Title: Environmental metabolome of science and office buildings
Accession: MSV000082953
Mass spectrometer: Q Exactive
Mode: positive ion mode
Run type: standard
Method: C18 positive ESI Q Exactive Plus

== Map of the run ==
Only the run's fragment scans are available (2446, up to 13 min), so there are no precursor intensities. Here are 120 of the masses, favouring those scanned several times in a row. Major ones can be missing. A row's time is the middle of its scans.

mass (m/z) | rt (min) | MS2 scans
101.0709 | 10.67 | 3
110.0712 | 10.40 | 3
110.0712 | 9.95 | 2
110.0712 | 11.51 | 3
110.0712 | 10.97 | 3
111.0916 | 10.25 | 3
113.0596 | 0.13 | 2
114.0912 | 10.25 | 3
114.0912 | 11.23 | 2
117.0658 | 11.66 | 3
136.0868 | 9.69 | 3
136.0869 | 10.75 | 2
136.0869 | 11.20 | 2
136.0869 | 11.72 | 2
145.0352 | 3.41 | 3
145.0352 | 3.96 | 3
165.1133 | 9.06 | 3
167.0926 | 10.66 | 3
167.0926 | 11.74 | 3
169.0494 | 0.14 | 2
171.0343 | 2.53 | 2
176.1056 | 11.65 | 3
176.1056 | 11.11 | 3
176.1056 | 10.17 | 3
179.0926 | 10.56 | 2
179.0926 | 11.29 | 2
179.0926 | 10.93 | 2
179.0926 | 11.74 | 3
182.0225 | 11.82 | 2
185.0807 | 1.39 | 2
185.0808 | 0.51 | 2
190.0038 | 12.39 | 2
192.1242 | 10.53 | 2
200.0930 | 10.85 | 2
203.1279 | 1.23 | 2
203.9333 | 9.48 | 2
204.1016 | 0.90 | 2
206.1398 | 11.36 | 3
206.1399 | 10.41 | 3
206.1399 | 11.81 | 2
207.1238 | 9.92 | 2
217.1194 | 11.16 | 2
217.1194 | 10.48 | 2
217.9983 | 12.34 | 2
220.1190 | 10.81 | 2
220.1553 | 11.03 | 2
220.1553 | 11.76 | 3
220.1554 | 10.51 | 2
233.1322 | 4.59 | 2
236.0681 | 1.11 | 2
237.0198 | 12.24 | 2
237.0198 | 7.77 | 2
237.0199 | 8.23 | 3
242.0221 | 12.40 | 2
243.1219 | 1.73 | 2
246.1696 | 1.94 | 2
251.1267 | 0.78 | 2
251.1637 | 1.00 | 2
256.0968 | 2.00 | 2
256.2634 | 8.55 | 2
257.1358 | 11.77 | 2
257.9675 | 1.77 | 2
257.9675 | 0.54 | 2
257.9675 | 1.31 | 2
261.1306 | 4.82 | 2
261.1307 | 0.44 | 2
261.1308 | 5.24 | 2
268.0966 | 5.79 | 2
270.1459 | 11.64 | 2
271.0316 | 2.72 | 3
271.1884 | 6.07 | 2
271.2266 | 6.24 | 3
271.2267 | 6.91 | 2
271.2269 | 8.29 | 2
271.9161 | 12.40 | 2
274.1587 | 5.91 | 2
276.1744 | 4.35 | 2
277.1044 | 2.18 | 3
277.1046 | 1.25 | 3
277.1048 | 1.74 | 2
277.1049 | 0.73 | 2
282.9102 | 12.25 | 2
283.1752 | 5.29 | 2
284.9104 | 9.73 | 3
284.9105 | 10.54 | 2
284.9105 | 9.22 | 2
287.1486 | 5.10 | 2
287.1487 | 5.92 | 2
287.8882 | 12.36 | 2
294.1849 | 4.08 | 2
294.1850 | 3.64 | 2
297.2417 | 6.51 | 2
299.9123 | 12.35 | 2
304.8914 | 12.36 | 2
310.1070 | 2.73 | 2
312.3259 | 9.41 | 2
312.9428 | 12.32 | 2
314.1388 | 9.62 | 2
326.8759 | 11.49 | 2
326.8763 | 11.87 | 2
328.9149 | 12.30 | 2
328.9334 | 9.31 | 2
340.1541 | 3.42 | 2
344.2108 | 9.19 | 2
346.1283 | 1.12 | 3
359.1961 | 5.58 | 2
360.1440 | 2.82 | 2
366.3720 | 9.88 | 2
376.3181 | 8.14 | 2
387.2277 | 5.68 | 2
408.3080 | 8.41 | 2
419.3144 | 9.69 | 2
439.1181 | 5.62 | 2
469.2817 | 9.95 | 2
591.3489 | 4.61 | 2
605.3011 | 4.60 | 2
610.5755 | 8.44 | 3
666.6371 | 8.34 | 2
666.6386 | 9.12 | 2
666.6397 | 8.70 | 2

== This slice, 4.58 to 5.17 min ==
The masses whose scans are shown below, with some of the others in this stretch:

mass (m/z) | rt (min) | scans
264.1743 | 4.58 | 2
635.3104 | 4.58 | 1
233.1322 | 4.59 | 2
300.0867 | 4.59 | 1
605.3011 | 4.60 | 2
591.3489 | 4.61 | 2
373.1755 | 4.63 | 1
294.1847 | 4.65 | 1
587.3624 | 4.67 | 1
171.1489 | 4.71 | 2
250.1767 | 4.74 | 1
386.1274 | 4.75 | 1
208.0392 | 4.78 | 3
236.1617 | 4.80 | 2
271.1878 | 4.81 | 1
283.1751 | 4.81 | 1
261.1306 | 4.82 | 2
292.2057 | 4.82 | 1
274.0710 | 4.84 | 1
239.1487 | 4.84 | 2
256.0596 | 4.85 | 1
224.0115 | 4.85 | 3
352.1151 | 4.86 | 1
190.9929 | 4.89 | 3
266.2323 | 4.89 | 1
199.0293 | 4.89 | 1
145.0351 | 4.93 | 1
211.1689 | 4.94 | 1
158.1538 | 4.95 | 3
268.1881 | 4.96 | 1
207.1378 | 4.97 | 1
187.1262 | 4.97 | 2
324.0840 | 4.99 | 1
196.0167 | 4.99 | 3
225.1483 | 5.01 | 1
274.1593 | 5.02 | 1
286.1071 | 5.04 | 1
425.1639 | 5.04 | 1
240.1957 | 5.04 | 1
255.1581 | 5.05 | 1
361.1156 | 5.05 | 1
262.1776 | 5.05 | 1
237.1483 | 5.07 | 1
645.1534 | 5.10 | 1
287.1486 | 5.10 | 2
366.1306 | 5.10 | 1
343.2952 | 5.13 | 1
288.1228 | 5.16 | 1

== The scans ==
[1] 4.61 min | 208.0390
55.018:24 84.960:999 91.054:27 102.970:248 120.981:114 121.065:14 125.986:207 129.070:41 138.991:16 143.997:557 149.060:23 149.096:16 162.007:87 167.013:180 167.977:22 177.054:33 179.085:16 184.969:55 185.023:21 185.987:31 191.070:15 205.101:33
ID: Likely calcium adduct ion: CaC7H10N3O2+. (p = 0.63)

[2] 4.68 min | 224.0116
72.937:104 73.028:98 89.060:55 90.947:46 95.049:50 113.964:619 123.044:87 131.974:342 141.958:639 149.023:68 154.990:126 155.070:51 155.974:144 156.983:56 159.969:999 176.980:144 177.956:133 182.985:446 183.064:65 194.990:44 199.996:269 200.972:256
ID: Likely iron adduct ion: FeC7H10N3O2+. (p = 0.86)

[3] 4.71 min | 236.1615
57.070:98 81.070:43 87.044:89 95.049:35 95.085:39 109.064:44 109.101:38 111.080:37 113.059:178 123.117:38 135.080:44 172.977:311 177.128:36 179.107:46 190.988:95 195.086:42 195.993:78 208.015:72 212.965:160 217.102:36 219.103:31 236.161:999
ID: Ion formula C12H23NNaO2+; adduct and structure open. This ion alone may not settle the call.

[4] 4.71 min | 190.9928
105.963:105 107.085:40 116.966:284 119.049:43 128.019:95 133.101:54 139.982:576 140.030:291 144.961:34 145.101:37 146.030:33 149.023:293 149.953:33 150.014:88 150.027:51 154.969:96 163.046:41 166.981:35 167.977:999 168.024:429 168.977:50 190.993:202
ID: Likely inorganic or metal-containing ion. (p = 0.80)

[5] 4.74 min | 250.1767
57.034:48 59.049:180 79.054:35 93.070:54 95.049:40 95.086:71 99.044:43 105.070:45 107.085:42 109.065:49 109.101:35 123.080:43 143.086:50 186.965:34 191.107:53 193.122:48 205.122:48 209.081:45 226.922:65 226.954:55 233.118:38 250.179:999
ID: Fragments with one fitting formula: 109.101 C8H13+, 99.044 C5H7O2+, 95.086 C7H11+, 59.049 C3H7O+, 57.034 C3H5O+.

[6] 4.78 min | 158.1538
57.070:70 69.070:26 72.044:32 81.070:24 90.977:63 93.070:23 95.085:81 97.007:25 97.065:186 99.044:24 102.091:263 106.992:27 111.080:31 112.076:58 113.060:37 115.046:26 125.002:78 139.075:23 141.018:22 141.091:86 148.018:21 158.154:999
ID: Likely formula C9H19NO ([M+H]+, ion C9H20NO+).

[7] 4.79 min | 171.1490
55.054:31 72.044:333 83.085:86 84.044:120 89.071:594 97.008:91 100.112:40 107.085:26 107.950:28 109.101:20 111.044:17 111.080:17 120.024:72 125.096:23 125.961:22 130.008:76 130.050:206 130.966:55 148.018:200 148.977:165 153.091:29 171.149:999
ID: Likely formula C9H18N2O ([M+H]+, ion C9H19N2O+). (p = 0.89).
Structure candidates for C9H18N2O [M+H]+, most likely first: 3-Cyclohexyl-1,1-dimethylurea, CN(C)C(=O)NC1CCCCC1, p=0.14; not listed, p=0.86
Peak assignments: 55.054 = C4H7+; 72.044 = C3H6NO+; 83.085 = C6H11+; 84.044 = C4H6NO+; 89.071 = C3H9N2O+; 100.112 = C6H14N+; 107.085 = C8H11+; 171.149 = precursor

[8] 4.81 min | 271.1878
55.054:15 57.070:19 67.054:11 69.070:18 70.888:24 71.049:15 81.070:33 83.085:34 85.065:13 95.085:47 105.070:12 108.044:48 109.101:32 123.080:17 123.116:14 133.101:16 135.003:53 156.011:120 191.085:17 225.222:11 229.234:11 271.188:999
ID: Likely formula C13H28O4 ([M+Na]+, ion C13H28NaO4+). This ion alone may not settle the call. (p = 0.91).
Peak assignments: 55.054 = C4H7+; 57.070 = C4H9+; 67.054 = C5H7+; 69.070 = C5H9+; 71.049 = C4H7O+; 81.070 = C6H9+; 83.085 = C6H11+; 85.065 = C5H9O+; 95.085 = C7H11+; 105.070 = C8H9+; 109.101 = C8H13+; 123.080 = C8H11O+; 123.116 = C9H15+; 133.101 = C10H13+; 271.188 = precursor

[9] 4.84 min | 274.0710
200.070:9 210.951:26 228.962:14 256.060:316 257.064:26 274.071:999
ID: Likely formula C14H11NO5 ([M+H]+, ion C14H12NO5+). (p = 0.85).
Peak assignments: 256.060 = C14H10NO4+; 274.071 = precursor

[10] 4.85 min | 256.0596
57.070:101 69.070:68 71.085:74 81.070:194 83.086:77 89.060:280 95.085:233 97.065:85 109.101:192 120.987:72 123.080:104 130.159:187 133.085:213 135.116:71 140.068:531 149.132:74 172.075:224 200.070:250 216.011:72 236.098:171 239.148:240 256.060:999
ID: Ion formula probably C14H10NO4+. This ion alone may not settle the call.

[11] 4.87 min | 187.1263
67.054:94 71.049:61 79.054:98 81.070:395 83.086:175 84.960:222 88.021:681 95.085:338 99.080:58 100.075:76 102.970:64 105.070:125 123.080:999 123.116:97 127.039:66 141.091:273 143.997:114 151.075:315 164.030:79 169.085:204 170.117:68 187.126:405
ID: Ion formula probably C9H19N2S+.

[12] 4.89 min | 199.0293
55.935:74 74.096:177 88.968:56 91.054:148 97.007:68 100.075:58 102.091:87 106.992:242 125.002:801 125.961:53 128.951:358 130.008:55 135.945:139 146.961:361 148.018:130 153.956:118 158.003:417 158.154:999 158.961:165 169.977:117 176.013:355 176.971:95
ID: Likely iron adduct ion: FeC7H13NO2+. (p = 0.97)

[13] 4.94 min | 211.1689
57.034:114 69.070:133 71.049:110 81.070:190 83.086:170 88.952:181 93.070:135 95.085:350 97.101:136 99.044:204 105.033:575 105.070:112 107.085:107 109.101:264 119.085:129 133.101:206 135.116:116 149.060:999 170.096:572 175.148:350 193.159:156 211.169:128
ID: Likely formula C13H22O2 ([M+H]+, ion C13H23O2+). (p = 0.82).
Peak assignments: 57.034 = C3H5O+; 69.070 = C5H9+; 71.049 = C4H7O+; 81.070 = C6H9+; 83.086 = C6H11+; 93.070 = C7H9+; 95.085 = C7H11+; 97.101 = C7H13+; 99.044 = C5H7O2+; 105.070 = C8H9+; 107.085 = C8H11+; 109.101 = C8H13+; 133.101 = C10H13+; 135.116 = C10H15+; 175.148 = C13H19+; 193.159 = C13H21O+; 211.169 = precursor

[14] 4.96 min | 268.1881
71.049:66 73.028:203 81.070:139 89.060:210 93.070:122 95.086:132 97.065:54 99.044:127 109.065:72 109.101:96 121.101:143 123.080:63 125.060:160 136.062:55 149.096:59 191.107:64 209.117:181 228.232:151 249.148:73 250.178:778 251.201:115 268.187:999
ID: Precursor loses H2O to 250.178. Fragments with one fitting formula: 136.062 C5H6N5+, 89.060 C4H9O2+, 73.028 C3H5O2+, 71.049 C4H7O+. Tentative formulas, best first: C13H27NNaO3+, score 0.33.

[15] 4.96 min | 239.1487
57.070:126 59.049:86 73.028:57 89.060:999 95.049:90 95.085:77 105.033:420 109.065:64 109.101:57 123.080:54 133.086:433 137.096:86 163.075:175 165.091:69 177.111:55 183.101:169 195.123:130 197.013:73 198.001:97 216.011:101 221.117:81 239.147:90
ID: [M+H]+ of C10H22O6; a weak lead is pentaethylene glycol, OCCOCCOCCOCCOCCO or something close to it. (p = 0.70). Likely class: Organooxygen compounds.
Structure candidates for C10H22O6 [M+H]+, most likely first: pentaethylene glycol, OCCOCCOCCOCCOCCO, p=0.31; not listed, p=0.69
Peak assignments: 57.070 = C4H9+; 59.049 = C3H7O+; 73.028 = C3H5O2+; 89.060 = C4H9O2+; 95.049 = C6H7O+; 95.085 = C7H11+; 105.033 = C7H5O+; 109.065 = C7H9O+; 109.101 = C8H13+; 123.080 = C8H11O+; 133.086 = C6H13O3+; 137.096 = C9H13O+; 177.111 = C8H17O4+; 195.123 = C8H19O5+; 239.147 = precursor

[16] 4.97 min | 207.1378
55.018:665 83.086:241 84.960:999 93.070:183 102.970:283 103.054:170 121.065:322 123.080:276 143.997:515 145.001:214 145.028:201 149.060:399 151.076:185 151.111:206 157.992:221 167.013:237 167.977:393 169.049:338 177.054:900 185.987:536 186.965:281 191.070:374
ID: Ion formula C13H19O2+; adduct and structure open. This scan alone may not settle the call. Much of the strong signal is not assigned to this ion.

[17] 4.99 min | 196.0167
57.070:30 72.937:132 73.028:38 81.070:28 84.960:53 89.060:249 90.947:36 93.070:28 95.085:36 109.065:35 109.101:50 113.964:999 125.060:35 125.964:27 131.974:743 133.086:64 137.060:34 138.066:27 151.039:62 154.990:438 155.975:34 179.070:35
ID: Likely iron adduct ion: FeC6H10N3O+. (p = 0.73)

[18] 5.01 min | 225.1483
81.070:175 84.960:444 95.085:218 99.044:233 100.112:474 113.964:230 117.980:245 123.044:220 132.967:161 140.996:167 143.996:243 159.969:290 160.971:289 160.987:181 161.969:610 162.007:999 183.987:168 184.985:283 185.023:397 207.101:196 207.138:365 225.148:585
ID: Ion formula probably C13H21O3+. Much of the strong signal is not assigned to this ion.

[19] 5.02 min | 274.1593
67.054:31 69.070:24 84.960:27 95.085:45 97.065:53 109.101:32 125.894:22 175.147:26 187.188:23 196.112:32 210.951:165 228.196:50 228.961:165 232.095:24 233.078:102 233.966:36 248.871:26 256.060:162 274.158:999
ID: Precursor loses C6H6 to 196.112. Fragments with one fitting formula: 109.101 C8H13+, 97.065 C6H9O+, 95.085 C7H11+, 69.070 C5H9+, 67.054 C5H7+.

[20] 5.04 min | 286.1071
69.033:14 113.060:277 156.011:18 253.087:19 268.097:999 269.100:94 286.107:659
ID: [M+H]+ of C16H15NO4; best candidate, uncertain: Coumarin 343, O=C(O)c1cc2cc3c4c(c2oc1=O)CCCN4CCC3. (p = 0.53).
Structure candidates for C16H15NO4 [M+H]+, most likely first: Coumarin 343, O=C(O)c1cc2cc3c4c(c2oc1=O)CCCN4CCC3, p=0.53; not listed, p=0.47
Peak assignments: 113.060 = C6H9O2+; 268.097 = C16H14NO3+; 286.107 = precursor

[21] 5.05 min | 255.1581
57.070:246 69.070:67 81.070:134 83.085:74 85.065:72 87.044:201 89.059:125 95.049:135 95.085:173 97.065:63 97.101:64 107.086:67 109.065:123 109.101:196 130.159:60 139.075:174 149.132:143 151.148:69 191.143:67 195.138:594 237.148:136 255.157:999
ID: Precursor loses H2O to 237.148, C2H4O2 to 195.138, CH2O2 + H2O to 191.143, C6H10O4 to 109.101. Fragments with one fitting formula: 151.148 C11H19+, 149.132 C11H17+, 109.101 C8H13+, 109.065 C7H9O+, 107.086 C8H11+, 97.101 C7H13+, 97.065 C6H9O+, 95.085 C7H11+, 95.049 C6H7O+, 89.059 C4H9O2+, 87.044 C4H7O2+, 85.065 C5H9O+, 83.085 C6H11+, 81.070 C6H9+, 69.070 C5H9+, 57.070 C4H9+.

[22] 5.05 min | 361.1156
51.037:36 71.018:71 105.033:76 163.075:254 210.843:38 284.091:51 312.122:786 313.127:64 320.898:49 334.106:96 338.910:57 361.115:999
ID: Tentative formulas, best first: C14H22N2O7P+, score 0.15; C15H22ClN2O6+, score 0.14.

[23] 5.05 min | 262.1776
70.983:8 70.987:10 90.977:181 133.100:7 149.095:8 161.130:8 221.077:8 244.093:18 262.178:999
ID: Likely inorganic or metal-containing ion. This scan alone may not settle the call. (p = 0.78)

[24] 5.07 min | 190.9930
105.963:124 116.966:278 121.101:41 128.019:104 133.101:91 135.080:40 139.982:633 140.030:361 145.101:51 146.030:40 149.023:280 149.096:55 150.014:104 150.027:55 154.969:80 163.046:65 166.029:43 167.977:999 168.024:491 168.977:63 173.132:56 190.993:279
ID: Likely inorganic or metal-containing ion. (p = 0.80)

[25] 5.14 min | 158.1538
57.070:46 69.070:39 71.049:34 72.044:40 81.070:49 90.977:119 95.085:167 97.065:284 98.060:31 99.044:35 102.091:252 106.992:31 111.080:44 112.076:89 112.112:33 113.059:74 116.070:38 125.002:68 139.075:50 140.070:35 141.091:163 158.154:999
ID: Likely formula C9H19NO ([M+H]+, ion C9H20NO+).

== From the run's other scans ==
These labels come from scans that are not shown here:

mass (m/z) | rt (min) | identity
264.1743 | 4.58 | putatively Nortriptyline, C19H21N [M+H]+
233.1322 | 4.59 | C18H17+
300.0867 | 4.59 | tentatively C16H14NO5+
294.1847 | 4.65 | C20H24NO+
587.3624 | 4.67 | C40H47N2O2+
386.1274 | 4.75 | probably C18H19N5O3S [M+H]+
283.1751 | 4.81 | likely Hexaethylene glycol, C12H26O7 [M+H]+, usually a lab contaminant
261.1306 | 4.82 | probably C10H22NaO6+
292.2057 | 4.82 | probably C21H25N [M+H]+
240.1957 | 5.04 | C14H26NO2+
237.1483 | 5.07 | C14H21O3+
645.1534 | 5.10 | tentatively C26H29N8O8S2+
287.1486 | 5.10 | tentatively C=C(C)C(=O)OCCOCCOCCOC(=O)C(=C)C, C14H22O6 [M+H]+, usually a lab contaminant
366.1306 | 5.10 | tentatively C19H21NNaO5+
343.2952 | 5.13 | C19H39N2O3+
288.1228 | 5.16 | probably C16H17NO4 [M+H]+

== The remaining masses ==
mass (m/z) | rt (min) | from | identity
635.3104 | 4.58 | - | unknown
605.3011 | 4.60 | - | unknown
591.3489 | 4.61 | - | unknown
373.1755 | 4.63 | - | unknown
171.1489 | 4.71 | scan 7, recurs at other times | probably C9H18N2O [M+H]+ (perhaps background, or a peak's tail)
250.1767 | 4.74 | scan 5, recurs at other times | unknown (perhaps background, or a peak's tail)
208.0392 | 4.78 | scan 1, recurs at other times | probably a calcium adduct ion (perhaps background, or a peak's tail)
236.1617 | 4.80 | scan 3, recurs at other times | probably C12H23NNaO2+ (perhaps background, or a peak's tail)
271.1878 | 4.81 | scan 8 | probably C13H28O4 [M+Na]+
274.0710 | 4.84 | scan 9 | probably C14H11NO5 [M+H]+
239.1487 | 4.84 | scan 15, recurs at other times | tentatively pentaethylene glycol or an isomer, C10H22O6 [M+H]+, usually a lab contaminant (perhaps background, or a peak's tail)
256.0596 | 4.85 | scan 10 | tentatively C14H10NO4+
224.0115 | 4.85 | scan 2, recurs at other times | probably an iron adduct ion (perhaps background, or a peak's tail)
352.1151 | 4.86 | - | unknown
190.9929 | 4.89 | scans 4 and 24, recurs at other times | probably an inorganic or metal-containing ion (perhaps background, or a peak's tail)
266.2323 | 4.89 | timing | probably [M+NH4]+ of the molecule that gives 271.1878 (C13H28O4)
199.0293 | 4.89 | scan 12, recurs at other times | probably an iron adduct ion (perhaps background, or a peak's tail)
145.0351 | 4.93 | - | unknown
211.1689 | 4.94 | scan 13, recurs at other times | probably C13H22O2 [M+H]+ (perhaps background, or a peak's tail)
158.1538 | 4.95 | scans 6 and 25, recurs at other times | probably C9H19NO [M+H]+ (perhaps background, or a peak's tail)
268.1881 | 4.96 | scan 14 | unknown
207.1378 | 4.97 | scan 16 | probably C13H19O2+ (the spectrum may be mixed)
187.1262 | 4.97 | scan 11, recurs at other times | tentatively C9H19N2S+ (perhaps background, or a peak's tail)
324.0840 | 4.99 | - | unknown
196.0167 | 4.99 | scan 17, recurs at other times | probably an iron adduct ion (perhaps background, or a peak's tail)
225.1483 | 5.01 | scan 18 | tentatively C13H21O3+ (the spectrum may be mixed)
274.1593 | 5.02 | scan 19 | unknown
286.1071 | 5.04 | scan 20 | tentatively Coumarin 343, C16H15NO4 [M+H]+, usually a lab contaminant
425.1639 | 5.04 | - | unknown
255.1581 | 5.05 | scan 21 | unknown
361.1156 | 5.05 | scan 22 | unknown
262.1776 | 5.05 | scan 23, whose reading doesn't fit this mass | unknown

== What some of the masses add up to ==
- At 4.81 min, 2 masses probably come from one molecule, C13H28O4: 271.1878 [M+Na]+ and 266.2323 [M+NH4]+.